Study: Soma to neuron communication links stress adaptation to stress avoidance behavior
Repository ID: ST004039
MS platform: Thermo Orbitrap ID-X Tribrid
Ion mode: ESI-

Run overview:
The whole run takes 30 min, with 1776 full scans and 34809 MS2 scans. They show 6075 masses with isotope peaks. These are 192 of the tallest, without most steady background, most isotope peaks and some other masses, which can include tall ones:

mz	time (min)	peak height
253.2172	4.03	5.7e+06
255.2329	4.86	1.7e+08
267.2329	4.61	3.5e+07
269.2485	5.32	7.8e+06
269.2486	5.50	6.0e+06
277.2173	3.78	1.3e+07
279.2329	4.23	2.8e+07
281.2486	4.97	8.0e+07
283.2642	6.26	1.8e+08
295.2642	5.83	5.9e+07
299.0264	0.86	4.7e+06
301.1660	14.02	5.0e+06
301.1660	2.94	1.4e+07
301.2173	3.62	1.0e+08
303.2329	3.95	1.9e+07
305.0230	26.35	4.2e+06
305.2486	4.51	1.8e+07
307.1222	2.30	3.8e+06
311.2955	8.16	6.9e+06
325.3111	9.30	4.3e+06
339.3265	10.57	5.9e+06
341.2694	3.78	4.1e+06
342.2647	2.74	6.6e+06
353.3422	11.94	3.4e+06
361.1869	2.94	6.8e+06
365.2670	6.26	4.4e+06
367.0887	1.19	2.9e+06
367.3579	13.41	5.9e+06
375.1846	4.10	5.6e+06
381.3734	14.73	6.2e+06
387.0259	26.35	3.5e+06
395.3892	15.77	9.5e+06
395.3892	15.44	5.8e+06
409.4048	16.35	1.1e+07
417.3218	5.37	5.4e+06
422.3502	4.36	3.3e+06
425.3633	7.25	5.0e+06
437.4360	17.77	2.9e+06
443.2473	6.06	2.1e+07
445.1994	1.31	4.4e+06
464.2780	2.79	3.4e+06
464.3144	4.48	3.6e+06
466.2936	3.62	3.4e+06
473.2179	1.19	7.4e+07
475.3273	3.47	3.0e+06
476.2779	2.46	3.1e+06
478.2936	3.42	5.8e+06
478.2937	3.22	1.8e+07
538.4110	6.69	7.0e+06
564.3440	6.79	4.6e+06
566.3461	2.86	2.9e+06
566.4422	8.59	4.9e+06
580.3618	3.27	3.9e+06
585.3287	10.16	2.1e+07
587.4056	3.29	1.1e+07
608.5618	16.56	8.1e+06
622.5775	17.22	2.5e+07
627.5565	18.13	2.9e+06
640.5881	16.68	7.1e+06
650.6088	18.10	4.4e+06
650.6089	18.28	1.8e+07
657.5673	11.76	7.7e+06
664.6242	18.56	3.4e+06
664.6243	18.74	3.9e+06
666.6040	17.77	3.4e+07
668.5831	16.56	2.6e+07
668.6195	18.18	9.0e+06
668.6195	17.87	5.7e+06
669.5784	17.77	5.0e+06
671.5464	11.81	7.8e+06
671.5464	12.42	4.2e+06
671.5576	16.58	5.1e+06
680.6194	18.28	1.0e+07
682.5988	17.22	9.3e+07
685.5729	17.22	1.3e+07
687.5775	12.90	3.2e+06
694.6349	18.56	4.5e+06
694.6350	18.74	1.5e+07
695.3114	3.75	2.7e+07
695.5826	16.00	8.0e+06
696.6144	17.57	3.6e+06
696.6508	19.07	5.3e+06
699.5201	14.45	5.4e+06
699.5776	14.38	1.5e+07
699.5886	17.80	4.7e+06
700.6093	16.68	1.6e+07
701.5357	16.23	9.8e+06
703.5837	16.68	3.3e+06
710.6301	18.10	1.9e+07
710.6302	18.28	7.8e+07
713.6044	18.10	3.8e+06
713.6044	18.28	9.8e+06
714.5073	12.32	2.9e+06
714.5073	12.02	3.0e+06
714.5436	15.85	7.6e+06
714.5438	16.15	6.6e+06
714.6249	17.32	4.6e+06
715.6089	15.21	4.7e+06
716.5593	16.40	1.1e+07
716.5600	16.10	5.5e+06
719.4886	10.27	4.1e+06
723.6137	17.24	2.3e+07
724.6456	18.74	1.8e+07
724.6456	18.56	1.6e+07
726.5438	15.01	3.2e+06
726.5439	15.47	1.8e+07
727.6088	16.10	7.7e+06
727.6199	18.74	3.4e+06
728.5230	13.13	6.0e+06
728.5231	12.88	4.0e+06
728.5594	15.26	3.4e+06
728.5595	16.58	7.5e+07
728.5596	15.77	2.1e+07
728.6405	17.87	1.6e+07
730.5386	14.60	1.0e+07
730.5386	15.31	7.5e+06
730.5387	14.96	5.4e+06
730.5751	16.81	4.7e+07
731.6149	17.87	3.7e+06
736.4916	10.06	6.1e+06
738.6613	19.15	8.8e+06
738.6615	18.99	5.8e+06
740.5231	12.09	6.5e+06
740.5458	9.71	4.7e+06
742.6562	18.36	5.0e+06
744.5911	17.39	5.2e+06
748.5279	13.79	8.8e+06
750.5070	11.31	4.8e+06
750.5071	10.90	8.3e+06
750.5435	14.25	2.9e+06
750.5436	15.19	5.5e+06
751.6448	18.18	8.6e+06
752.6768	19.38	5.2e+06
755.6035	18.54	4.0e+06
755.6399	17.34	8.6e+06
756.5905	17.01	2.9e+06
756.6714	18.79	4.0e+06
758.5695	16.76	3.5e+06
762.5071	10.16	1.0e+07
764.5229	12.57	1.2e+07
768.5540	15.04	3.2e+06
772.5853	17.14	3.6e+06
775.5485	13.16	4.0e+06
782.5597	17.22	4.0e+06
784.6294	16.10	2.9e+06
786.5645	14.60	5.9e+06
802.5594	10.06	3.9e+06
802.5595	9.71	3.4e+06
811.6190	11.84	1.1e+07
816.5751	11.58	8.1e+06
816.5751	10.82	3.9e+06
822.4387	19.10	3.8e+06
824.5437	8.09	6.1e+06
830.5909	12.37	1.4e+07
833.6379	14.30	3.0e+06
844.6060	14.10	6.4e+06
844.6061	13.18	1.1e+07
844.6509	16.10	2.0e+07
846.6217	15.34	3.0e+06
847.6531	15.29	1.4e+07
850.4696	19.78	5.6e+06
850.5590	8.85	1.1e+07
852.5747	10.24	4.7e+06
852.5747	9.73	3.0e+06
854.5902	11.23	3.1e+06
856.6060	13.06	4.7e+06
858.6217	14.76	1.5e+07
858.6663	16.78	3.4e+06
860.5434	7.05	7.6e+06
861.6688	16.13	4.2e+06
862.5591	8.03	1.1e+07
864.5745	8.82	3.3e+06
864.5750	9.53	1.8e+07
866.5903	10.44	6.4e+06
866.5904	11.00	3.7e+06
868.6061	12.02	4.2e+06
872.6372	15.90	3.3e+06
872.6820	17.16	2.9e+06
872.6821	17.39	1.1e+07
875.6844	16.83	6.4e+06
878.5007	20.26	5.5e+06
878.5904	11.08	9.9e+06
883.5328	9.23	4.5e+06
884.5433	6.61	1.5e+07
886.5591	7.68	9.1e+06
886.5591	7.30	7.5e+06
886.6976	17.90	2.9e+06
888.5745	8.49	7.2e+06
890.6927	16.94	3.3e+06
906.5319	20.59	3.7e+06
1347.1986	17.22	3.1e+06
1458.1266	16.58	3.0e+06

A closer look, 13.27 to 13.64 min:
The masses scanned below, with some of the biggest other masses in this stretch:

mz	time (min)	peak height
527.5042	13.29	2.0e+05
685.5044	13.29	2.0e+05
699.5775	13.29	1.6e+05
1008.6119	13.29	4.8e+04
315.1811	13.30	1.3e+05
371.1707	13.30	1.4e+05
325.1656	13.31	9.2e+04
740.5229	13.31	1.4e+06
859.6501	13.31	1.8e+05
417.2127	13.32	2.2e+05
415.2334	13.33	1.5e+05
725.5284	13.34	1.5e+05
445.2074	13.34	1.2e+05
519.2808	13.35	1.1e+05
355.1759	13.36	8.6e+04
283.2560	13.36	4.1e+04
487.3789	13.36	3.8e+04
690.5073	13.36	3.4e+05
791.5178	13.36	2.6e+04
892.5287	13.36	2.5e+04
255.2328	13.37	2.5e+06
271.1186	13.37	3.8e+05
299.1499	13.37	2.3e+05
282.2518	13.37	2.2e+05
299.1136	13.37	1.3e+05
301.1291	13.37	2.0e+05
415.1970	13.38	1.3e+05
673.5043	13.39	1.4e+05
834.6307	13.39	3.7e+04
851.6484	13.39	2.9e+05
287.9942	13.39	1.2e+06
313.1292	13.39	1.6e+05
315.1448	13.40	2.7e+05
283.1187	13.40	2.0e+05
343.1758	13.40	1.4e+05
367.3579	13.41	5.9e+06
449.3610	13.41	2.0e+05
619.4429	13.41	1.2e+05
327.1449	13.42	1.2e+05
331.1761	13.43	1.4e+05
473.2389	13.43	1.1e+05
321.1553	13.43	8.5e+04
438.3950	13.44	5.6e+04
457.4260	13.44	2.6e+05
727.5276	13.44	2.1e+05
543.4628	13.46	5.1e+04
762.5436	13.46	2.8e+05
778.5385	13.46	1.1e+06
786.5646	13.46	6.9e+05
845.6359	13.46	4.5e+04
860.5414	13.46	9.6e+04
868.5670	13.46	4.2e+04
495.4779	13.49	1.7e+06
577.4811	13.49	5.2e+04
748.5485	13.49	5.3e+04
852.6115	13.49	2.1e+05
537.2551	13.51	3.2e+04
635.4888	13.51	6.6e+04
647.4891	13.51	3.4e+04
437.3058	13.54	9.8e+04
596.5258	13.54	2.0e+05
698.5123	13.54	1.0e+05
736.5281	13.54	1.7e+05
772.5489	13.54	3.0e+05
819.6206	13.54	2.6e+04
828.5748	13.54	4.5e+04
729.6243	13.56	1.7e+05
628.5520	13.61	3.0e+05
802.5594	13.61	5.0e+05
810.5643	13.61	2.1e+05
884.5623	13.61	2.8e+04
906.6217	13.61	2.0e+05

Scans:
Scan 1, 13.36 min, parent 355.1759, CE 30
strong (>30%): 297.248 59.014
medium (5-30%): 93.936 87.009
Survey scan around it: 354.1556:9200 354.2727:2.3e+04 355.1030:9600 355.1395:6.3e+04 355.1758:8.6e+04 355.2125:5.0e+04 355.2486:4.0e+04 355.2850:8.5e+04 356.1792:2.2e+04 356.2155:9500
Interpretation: Tentative composition C18H27O7-. Confidence 0.85. The spectrum may be mixed.
Peak formulas, by exact mass: 87.009 C3H3O3- | 59.014 C2H3O2-

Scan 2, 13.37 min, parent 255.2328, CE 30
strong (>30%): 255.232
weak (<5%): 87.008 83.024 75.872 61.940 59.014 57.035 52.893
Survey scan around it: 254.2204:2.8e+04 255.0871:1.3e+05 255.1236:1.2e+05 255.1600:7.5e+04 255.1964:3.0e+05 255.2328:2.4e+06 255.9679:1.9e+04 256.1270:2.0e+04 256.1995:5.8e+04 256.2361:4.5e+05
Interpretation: Tentative composition C16H31O2-. May be an in-source fragment.

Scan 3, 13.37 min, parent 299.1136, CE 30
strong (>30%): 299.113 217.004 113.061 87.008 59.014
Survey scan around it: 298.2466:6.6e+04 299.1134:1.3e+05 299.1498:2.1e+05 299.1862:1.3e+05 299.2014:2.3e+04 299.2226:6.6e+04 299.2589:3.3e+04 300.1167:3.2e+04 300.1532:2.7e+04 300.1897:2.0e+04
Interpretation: Tentative composition C14H19O7-. Confidence 0.77. The spectrum may be mixed.
Peak formulas, by exact mass: 299.113 C14H19O7- (precursor) | 113.061 C6H9O2- | 87.008 C3H3O3- | 59.014 C2H3O2-

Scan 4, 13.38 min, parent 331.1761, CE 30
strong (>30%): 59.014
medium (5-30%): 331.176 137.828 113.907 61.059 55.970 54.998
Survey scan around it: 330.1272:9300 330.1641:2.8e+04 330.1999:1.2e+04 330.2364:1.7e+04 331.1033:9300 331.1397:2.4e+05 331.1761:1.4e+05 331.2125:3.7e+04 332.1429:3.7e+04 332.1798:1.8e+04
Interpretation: Composition C16H27O7-; not identified further. A better scan would help confirm this. Confidence 0.96. The spectrum may be mixed.
Peak formulas, by exact mass: 331.176 C16H27O7- (precursor) | 59.014 C2H3O2-

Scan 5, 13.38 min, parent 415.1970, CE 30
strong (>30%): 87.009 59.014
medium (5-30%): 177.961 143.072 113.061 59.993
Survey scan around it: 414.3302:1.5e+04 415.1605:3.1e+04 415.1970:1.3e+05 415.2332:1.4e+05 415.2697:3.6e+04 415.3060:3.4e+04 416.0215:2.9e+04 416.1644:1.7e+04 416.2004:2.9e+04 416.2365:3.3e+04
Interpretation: Tentative composition C20H31O9-. Confidence 0.71. The spectrum may be mixed.
Peak formulas, by exact mass: 143.072 C7H11O3- | 113.061 C6H9O2- | 87.009 C3H3O3- | 59.014 C2H3O2-

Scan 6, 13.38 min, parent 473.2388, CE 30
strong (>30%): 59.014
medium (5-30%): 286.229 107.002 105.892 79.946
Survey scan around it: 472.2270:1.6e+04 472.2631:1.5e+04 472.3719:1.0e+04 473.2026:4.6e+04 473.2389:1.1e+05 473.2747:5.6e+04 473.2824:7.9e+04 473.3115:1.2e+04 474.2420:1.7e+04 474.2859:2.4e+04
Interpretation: Tentative composition C23H37O10-. This ion alone may not settle the call. Confidence 0.76. The spectrum may be mixed.
Peak formulas, by exact mass: 286.229 C20H30O-• | 59.014 C2H3O2-

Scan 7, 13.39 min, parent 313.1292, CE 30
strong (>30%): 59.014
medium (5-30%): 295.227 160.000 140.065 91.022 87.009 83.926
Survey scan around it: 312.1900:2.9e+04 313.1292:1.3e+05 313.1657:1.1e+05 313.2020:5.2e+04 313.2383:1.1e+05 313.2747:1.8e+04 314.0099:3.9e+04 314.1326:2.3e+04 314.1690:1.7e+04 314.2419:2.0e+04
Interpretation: Tentative composition C15H21O7-. A better scan would help confirm this. Confidence 0.83. The spectrum may be mixed.
Peak formulas, by exact mass: 160.000 C5H4O6-• | 87.009 C3H3O3- | 59.014 C2H3O2-

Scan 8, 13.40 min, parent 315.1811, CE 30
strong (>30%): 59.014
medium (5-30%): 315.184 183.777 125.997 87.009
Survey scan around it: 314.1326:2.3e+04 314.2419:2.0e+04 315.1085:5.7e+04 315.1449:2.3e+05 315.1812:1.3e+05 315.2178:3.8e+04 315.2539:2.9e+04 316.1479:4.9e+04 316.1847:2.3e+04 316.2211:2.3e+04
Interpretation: Tentative composition C16H27O6-. Confidence 0.66. The spectrum may be mixed.
Peak formulas, by exact mass: 315.184 C16H27O6- (precursor) | 87.009 C3H3O3- | 59.014 C2H3O2-

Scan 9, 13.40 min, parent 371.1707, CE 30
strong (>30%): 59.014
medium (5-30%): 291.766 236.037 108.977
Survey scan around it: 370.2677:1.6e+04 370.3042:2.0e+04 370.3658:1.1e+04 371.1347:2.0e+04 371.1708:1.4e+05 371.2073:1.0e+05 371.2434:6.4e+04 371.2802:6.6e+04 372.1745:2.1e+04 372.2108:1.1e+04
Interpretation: Tentative composition C18H27O8-. Confidence 0.81. The spectrum may be mixed.
Peak formulas, by exact mass: 59.014 C2H3O2-

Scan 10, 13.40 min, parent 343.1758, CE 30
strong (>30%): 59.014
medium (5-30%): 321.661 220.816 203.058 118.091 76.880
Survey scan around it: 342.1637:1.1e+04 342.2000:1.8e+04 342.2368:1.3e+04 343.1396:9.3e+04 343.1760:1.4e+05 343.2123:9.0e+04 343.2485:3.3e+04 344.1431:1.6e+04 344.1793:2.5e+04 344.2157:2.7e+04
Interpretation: Tentative composition C17H27O7-. The spectrum may be mixed.

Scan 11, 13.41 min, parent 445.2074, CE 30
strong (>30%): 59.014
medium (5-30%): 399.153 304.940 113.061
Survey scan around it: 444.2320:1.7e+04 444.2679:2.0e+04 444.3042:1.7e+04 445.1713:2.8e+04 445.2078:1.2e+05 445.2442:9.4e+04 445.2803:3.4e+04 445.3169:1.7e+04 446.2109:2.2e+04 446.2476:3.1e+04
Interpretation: Tentative composition C21H33O10-. A better scan would help confirm this. Confidence 0.89. The spectrum may be mixed.
Peak formulas, by exact mass: 113.061 C6H9O2- | 59.014 C2H3O2-

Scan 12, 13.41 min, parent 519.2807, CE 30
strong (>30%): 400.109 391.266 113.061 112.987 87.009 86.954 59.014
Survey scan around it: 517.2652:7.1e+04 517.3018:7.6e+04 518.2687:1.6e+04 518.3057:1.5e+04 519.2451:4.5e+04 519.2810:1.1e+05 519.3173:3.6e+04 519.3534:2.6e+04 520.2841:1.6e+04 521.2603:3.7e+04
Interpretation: Tentative composition C25H43O11-. This ion alone may not settle the call. Confidence 0.61.
Peak formulas, by exact mass: 113.061 C6H9O2- | 87.009 C3H3O3- | 59.014 C2H3O2-

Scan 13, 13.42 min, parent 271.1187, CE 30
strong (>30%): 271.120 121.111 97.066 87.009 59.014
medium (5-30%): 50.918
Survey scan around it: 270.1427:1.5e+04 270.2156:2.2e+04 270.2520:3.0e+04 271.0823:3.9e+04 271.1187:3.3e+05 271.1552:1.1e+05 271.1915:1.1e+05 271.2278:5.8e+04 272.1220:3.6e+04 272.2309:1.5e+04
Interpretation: Tentative composition C13H19O6-. Confidence 0.54.
Peak formulas, by exact mass: 271.120 C13H19O6- (precursor) | 97.066 C6H9O- | 87.009 C3H3O3- | 59.014 C2H3O2-

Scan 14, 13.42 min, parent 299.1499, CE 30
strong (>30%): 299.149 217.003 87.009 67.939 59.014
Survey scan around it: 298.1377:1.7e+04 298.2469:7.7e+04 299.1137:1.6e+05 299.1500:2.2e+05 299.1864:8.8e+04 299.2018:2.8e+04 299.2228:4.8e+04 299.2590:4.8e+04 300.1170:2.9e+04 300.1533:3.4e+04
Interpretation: Tentative composition C15H23O6-. A better scan would help confirm this. Confidence 0.85. The spectrum may be mixed.
Peak formulas, by exact mass: 299.149 C15H23O6- (precursor) | 87.009 C3H3O3- | 59.014 C2H3O2-

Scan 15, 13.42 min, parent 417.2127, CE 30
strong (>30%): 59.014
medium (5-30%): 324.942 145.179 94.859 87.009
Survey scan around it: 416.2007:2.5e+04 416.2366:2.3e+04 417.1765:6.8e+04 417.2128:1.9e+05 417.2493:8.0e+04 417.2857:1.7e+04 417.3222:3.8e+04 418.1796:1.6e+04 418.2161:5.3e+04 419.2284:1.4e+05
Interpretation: Tentative composition C20H33O9-. Confidence 0.64. The spectrum may be mixed.
Peak formulas, by exact mass: 87.009 C3H3O3- | 59.014 C2H3O2-

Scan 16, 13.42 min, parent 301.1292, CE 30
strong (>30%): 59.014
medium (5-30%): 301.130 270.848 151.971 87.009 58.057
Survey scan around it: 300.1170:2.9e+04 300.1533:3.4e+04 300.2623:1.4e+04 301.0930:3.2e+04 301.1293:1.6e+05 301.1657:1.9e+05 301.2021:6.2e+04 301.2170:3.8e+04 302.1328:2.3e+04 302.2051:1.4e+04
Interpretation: Tentative composition C14H21O7-. Confidence 0.85. The spectrum may be mixed.
Peak formulas, by exact mass: 301.130 C14H21O7- (precursor) | 87.009 C3H3O3- | 59.014 C2H3O2-

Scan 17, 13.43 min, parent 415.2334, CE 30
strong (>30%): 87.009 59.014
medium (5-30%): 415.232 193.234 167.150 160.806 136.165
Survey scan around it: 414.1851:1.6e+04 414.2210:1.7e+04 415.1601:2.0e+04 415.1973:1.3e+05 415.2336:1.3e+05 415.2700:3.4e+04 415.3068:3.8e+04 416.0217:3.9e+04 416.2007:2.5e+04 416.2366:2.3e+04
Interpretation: Tentative composition C21H35O8-. Confidence 0.65. The spectrum may be mixed.
Peak formulas, by exact mass: 415.232 C21H35O8- (precursor) | 87.009 C3H3O3- | 59.014 C2H3O2-

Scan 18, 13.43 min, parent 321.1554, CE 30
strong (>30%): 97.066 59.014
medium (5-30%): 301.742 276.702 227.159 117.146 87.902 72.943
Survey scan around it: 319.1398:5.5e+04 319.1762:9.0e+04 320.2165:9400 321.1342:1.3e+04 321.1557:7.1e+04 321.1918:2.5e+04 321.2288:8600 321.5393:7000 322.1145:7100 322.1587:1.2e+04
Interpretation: Composition C14H25O8-; not identified further. A better scan would help confirm this. Some main peaks are unassigned, so the spectrum may be mixed.

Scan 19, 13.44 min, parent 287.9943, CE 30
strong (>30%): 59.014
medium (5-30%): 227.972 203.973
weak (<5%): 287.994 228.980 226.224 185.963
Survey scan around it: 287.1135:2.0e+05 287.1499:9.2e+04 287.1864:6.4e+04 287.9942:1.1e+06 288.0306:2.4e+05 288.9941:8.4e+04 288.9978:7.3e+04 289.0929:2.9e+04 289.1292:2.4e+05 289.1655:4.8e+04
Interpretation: Ranked ion formulas (unconfirmed): C6H11NO8PS- 0.41; C8H8N3O5P2- 0.40.

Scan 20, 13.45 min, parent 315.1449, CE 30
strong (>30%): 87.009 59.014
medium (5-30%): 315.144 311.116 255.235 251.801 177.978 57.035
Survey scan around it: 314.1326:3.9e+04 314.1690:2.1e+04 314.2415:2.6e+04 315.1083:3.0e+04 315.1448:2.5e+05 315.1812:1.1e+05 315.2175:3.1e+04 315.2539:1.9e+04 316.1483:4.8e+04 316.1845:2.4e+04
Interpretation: Composition C15H23O7-; not identified further. A better scan would help confirm this. Confidence 0.93.
Peak formulas, by exact mass: 315.144 C15H23O7- (precursor) | 87.009 C3H3O3- | 59.014 C2H3O2- | 57.035 C3H5O-

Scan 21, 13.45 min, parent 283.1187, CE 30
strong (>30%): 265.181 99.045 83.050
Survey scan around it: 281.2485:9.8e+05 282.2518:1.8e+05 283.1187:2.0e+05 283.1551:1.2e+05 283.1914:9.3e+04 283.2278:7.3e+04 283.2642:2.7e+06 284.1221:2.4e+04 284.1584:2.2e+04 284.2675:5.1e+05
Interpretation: Tentative composition C14H19O6-. A better scan would help confirm this. Confidence 0.71. The spectrum may be mixed.
Peak formulas, by exact mass: 99.045 C5H7O2- | 83.050 C5H7O-

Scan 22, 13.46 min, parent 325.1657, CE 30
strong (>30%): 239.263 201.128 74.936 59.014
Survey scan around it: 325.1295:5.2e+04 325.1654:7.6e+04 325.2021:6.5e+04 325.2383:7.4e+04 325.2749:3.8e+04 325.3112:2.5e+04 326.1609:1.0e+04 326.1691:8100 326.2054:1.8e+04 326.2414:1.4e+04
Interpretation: Tentative composition C17H25O6-. This ion alone may not settle the call. The spectrum may be mixed.

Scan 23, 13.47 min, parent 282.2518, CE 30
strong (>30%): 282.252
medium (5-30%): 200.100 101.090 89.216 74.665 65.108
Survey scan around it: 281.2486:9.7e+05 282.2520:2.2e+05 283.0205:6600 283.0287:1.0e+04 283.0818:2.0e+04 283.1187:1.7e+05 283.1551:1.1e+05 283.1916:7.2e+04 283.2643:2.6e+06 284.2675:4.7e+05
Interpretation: Tentative composition C18H33O2-. What was isolated is the M+1 isotope of that ion.

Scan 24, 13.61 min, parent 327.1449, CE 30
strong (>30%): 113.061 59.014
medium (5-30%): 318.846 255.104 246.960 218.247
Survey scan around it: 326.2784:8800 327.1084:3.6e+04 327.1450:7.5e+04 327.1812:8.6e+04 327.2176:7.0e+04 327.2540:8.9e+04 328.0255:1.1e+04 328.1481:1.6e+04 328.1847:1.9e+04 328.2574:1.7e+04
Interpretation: Tentative composition C16H23O7-. A better scan would help confirm this. Confidence 0.81. The spectrum may be mixed.
Peak formulas, by exact mass: 255.104 C16H15O3- | 113.061 C6H9O2- | 59.014 C2H3O2-

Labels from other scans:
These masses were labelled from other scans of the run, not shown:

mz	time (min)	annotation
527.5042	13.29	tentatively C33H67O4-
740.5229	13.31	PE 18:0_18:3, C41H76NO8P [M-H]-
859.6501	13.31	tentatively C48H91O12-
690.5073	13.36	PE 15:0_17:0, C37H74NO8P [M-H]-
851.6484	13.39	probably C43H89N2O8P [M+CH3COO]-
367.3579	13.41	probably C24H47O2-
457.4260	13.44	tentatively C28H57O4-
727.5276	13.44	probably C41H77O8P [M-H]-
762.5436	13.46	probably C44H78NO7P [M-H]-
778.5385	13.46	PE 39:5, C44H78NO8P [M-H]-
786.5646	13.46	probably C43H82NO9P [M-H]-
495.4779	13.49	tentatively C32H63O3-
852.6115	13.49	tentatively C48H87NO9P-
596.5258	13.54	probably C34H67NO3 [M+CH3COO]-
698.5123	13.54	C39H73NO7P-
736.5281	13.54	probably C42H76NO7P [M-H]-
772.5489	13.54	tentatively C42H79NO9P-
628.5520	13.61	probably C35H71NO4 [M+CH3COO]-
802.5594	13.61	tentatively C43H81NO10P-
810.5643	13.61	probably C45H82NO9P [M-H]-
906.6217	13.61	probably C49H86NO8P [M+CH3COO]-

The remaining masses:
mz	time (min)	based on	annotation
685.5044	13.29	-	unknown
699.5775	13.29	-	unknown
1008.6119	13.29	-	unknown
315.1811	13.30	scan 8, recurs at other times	tentatively C16H27O6- (the spectrum may be mixed) (perhaps background, or a peak's tail)
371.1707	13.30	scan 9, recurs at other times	tentatively C18H27O8- (the spectrum may be mixed) (perhaps background, or a peak's tail)
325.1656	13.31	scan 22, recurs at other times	tentatively C17H25O6- (the spectrum may be mixed) (perhaps background, or a peak's tail)
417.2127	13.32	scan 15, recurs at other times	tentatively C20H33O9- (the spectrum may be mixed) (perhaps background, or a peak's tail)
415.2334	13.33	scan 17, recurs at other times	tentatively C21H35O8- (the spectrum may be mixed) (perhaps background, or a peak's tail)
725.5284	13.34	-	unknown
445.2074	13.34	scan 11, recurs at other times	tentatively C21H33O10- (the spectrum may be mixed) (perhaps background, or a peak's tail)
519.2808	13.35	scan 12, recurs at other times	tentatively C25H43O11- (perhaps background, or a peak's tail)
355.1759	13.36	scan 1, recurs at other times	tentatively C18H27O7- (the spectrum may be mixed) (perhaps background, or a peak's tail)
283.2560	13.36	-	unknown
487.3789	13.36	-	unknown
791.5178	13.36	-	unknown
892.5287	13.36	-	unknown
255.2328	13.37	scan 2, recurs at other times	tentatively C16H31O2- (perhaps background, or a peak's tail)
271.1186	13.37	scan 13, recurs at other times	tentatively C13H19O6- (perhaps background, or a peak's tail)
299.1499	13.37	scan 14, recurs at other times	tentatively C15H23O6- (the spectrum may be mixed) (perhaps background, or a peak's tail)
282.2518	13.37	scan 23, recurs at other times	perhaps an isotope peak of C18H33O2- (perhaps background, or a peak's tail)
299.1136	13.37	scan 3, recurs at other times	tentatively C14H19O7- (the spectrum may be mixed) (perhaps background, or a peak's tail)
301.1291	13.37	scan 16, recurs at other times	tentatively C14H21O7- (the spectrum may be mixed) (perhaps background, or a peak's tail)
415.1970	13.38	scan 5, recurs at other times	tentatively C20H31O9- (the spectrum may be mixed) (perhaps background, or a peak's tail)
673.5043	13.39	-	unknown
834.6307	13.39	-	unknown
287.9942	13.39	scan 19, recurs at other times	unknown (perhaps background, or a peak's tail)
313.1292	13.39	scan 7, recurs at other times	tentatively C15H21O7- (the spectrum may be mixed) (perhaps background, or a peak's tail)
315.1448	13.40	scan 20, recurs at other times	probably C15H23O7- (perhaps background, or a peak's tail)
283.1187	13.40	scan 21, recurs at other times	tentatively C14H19O6- (the spectrum may be mixed) (perhaps background, or a peak's tail)
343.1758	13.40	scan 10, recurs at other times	tentatively C17H27O7- (the spectrum may be mixed) (perhaps background, or a peak's tail)
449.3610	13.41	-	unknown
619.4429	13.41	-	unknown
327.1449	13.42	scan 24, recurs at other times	tentatively C16H23O7- (the spectrum may be mixed) (perhaps background, or a peak's tail)
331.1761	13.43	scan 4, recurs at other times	probably C16H27O7- (the spectrum may be mixed) (perhaps background, or a peak's tail)
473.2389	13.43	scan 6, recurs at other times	tentatively C23H37O10- (the spectrum may be mixed) (perhaps background, or a peak's tail)
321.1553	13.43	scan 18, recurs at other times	probably C14H25O8- (the spectrum may be mixed) (perhaps background, or a peak's tail)
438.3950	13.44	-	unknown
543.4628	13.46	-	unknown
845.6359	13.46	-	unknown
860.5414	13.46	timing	probably [M-H+CH3COONa]- of the molecule that gives 778.5385 (PE 39:5)
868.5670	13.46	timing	probably [M-H+CH3COONa]- of the molecule that gives 786.5646 (C43H82NO9P)
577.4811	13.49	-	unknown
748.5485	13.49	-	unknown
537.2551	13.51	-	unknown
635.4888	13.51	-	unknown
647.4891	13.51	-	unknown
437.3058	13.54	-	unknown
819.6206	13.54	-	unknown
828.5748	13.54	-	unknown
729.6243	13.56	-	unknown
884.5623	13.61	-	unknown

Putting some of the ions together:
- At 13.46 min, 2 masses probably come from one molecule, PE 39:5 (C44H78NO8P): 778.5385 [M-H]- and 860.5414 [M-H+CH3COONa]-.
- At 13.46 min, 2 masses probably come from one molecule, C43H82NO9P: 786.5646 [M-H]- and 868.5670 [M-H+CH3COONa]-.